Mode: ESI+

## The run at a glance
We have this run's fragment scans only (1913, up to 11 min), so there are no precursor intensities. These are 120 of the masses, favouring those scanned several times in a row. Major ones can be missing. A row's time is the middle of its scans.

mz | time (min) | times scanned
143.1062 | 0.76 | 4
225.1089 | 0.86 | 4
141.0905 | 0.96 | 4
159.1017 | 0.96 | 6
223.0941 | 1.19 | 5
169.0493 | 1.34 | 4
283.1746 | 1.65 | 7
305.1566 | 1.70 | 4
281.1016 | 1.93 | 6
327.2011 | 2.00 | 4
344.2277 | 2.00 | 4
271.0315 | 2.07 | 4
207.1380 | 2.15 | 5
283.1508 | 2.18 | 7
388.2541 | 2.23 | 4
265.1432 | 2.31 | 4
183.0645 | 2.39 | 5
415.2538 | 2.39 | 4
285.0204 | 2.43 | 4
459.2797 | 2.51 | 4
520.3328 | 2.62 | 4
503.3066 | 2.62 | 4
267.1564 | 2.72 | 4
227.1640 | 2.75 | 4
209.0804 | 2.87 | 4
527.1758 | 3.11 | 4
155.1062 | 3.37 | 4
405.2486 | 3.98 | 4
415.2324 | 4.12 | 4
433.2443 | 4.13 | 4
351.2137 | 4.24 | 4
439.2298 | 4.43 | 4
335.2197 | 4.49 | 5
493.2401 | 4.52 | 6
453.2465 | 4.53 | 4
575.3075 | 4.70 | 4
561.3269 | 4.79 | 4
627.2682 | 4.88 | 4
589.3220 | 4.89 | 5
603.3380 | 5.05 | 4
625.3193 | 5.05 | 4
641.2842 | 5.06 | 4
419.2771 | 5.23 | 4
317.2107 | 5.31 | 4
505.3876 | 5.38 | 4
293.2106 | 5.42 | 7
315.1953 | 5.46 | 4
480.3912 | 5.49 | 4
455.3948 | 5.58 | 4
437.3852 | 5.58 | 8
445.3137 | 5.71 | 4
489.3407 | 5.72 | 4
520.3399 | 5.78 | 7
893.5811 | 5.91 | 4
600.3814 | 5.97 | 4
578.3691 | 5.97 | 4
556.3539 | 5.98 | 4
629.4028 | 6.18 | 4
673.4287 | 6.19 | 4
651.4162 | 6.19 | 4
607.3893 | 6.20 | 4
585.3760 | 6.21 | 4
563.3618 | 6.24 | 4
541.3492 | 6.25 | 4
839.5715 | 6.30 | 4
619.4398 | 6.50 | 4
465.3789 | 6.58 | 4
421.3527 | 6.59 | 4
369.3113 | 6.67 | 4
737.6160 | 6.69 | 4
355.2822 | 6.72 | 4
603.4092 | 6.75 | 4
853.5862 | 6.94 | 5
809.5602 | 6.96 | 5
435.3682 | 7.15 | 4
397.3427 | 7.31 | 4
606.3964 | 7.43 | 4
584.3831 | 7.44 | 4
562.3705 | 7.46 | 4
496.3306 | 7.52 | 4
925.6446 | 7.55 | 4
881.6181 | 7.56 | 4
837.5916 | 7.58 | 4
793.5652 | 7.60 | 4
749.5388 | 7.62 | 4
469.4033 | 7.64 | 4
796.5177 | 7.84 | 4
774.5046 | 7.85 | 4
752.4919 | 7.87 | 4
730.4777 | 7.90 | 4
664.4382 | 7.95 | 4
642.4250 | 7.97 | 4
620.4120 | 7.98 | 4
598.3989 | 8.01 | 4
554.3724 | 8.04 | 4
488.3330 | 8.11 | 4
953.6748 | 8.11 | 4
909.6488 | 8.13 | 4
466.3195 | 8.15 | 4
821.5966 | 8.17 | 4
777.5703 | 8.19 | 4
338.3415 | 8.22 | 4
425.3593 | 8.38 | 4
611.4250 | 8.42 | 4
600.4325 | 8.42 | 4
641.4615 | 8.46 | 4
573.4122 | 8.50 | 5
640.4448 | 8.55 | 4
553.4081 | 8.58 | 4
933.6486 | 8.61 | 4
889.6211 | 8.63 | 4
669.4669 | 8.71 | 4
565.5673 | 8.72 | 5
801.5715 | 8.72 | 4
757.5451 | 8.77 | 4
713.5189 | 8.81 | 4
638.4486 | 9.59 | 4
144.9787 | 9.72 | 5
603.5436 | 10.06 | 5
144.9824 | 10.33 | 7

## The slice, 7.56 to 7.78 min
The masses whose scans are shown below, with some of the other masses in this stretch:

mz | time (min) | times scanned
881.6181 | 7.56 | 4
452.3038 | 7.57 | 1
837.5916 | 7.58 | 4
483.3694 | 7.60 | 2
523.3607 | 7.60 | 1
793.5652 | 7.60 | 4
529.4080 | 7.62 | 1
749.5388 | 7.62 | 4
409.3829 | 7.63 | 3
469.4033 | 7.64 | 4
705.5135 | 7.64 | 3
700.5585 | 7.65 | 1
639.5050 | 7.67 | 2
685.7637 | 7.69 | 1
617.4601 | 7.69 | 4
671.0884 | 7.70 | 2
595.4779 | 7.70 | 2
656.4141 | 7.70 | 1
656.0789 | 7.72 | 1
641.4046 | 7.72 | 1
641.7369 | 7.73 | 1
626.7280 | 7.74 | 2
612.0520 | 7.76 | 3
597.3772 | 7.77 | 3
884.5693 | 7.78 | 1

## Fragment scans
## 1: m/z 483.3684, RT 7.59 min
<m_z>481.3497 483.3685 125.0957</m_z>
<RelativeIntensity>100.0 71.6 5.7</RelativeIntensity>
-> Ion formula probably C28H51O6+. A better scan would help confirm this.

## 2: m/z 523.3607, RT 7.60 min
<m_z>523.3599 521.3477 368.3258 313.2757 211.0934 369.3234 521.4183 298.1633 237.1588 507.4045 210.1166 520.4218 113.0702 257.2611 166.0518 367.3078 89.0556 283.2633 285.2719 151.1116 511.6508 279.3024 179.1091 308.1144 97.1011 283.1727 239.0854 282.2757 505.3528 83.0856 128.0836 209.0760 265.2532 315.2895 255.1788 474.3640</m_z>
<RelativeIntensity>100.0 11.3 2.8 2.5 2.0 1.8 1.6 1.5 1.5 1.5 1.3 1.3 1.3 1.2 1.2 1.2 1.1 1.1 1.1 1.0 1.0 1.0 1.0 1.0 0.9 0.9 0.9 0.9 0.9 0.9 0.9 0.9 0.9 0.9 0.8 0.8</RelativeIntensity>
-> Ion formula probably C28H52NaO7+. A better scan would help confirm this.

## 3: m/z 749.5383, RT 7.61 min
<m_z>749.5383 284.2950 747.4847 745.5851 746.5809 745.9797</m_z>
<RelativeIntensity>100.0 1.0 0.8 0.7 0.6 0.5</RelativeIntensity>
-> Ion formula probably C38H78NaO12+. This ion alone may not settle the call.

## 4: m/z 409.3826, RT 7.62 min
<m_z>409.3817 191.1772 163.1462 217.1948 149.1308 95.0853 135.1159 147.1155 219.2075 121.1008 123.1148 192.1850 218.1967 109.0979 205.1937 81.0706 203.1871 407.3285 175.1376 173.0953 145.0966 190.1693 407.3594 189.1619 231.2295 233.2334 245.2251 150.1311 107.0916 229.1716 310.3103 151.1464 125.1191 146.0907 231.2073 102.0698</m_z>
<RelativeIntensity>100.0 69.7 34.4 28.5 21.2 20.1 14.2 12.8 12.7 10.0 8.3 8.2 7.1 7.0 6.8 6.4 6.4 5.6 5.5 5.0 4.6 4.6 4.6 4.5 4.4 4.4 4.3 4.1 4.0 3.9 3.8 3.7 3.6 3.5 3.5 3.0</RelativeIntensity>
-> Composition C30H49+; not identified further. May be an in-source fragment.

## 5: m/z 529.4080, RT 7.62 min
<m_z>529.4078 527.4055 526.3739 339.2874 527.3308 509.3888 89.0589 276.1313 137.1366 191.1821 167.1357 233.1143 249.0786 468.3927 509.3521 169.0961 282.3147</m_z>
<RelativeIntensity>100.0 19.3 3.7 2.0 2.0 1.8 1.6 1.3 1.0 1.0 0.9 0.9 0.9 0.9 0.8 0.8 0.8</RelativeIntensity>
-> Ion formula probably C28H58NaO7+. This ion alone may not settle the call.

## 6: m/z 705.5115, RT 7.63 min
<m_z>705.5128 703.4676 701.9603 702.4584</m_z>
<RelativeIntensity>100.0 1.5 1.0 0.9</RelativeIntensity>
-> Ion formula probably C36H74NaO11+. This ion alone may not settle the call.

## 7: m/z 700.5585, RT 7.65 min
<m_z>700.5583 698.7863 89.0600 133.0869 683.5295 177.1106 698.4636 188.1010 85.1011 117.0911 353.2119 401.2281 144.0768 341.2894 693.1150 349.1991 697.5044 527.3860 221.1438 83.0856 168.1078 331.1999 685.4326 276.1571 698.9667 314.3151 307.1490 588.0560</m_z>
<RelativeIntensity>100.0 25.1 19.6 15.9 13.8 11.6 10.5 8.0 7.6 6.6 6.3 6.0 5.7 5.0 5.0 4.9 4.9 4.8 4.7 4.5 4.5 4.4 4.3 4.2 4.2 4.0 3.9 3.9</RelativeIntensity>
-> Likely formula C36H74O11 ([M+NH4]+, ion C36H78NO11+).

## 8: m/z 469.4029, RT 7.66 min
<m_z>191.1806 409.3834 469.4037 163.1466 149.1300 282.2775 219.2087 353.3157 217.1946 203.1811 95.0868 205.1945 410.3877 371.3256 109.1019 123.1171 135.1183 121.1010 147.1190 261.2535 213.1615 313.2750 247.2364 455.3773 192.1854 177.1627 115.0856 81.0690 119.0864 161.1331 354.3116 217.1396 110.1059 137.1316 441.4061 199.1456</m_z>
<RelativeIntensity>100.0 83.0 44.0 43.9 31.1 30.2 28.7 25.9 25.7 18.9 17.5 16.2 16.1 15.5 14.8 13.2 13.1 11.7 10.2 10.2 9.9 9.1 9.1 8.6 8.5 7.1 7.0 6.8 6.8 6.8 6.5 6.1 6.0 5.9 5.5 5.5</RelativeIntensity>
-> Composition C32H53O2+; not identified further. A better scan would help confirm this.

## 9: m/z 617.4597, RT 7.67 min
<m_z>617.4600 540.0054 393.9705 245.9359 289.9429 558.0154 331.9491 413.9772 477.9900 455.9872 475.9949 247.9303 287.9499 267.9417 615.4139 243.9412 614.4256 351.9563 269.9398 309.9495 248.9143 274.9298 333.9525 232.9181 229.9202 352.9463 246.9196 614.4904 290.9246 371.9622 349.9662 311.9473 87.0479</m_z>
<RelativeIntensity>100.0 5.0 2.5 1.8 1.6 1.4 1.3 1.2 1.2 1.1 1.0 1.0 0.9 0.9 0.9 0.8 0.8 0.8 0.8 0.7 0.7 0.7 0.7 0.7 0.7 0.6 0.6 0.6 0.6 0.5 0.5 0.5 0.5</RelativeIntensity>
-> Ion formula probably C32H66NaO9+. This ion alone may not settle the call.

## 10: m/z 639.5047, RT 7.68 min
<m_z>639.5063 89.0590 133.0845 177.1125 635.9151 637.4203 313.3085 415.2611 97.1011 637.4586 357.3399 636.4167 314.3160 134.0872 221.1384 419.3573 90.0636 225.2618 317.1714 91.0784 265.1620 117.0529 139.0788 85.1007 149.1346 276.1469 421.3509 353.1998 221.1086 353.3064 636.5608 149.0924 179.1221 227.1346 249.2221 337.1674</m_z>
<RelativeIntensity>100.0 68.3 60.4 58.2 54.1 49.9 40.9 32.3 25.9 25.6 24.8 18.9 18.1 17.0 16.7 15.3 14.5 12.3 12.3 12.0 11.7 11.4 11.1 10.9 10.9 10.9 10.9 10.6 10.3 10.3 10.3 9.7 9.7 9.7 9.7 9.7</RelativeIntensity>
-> Likely formula C34H70O10 ([M+H]+, ion C34H71O10+).

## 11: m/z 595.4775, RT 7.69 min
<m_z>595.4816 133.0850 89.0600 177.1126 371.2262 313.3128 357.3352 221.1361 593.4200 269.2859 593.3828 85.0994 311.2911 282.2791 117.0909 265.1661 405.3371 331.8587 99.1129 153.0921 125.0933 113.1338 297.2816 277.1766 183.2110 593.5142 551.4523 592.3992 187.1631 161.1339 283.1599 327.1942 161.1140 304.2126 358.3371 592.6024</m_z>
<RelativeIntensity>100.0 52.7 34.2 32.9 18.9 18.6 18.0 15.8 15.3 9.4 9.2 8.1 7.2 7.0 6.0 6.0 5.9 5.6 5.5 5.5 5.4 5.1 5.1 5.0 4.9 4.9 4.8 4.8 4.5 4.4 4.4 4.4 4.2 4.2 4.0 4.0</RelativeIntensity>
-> Fragments with one fitting formula: 117.0909 C6H13O2+, 89.0600 C4H9O2+.

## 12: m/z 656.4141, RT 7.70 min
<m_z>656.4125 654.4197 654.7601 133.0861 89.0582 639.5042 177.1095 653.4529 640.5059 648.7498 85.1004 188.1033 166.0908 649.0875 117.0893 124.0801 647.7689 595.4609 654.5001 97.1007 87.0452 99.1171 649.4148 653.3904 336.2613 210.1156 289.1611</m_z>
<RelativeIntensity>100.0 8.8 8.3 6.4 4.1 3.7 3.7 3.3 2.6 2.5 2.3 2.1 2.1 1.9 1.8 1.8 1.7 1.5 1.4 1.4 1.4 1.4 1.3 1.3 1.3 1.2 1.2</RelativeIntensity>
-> Fragments with one fitting formula: 133.0861 C6H13O3+, 99.1171 C7H15+, 97.1007 C7H13+, 85.1004 C6H13+.

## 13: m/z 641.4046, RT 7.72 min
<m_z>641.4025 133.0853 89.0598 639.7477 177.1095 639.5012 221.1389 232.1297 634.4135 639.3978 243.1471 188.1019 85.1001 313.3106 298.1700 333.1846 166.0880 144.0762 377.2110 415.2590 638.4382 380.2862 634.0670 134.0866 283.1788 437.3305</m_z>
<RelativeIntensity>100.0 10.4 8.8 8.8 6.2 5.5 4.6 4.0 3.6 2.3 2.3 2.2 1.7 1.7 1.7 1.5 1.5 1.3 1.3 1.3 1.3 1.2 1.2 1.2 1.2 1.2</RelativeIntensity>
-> Ion formula probably C36H58NaO8+. A better scan would help confirm this.

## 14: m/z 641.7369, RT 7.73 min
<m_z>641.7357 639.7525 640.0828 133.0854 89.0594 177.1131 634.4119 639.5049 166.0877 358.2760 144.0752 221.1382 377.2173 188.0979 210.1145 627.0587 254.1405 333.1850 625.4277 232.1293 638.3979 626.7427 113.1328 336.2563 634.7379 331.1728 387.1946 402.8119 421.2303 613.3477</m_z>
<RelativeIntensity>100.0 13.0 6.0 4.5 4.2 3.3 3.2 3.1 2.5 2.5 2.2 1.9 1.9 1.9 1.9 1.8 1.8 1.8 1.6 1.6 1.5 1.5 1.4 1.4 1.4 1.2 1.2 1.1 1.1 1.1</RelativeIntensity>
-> Fragments with one fitting formula: 113.1328 C8H17+, 89.0594 C4H9O2+.

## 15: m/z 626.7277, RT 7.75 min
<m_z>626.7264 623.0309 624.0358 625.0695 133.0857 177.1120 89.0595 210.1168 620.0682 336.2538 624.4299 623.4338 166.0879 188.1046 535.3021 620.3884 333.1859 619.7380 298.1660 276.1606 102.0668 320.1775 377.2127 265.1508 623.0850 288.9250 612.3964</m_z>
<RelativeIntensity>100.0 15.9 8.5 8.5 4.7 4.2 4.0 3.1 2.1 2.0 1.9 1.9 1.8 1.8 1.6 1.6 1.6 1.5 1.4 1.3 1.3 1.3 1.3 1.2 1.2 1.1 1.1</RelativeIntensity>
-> Fragments with one fitting formula: 133.0857 C6H13O3+, 89.0595 C4H9O2+.

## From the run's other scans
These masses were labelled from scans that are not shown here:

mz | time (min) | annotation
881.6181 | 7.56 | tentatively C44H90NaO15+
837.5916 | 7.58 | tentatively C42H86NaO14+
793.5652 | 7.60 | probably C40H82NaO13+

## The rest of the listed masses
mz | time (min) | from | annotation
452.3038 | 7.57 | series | probably an ethoxylated polymer, one of a series with steps of C2H4O
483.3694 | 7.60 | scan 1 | tentatively C28H51O6+
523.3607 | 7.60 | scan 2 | tentatively C28H52NaO7+
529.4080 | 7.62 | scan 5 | tentatively C28H58NaO7+
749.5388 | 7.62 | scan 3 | tentatively C38H78NaO12+
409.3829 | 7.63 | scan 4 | probably C30H49+
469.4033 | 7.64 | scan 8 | probably C32H53O2+
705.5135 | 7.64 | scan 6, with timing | probably [M+Na]+ of the molecule that gives 700.5585 (C36H74O11)
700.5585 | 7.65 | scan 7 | probably C36H74O11 [M+NH4]+
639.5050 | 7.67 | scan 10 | probably C34H70O10 [M+H]+
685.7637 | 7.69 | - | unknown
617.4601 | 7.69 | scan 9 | tentatively C32H66NaO9+
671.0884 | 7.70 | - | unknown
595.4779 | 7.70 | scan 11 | unknown
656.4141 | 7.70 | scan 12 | unknown
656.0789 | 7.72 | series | probably an ethoxylated polymer, one of a series with steps of C2H4O
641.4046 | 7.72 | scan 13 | tentatively C36H58NaO8+, in a PEG-type series, so probably a contaminant
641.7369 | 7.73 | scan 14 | unknown
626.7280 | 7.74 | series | probably an ethoxylated polymer, one of a series with steps of C2H4O
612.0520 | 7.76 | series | probably an ethoxylated polymer, one of a series with steps of C2H4O
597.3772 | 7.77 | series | probably an ethoxylated polymer, one of a series with steps of C2H4O
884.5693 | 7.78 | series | probably an ethoxylated polymer, one of a series with steps of C2H4O

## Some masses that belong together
- At 7.65 min, 2 masses probably come from one molecule, C36H74O11: 700.5585 [M+NH4]+ and 705.5135 [M+Na]+.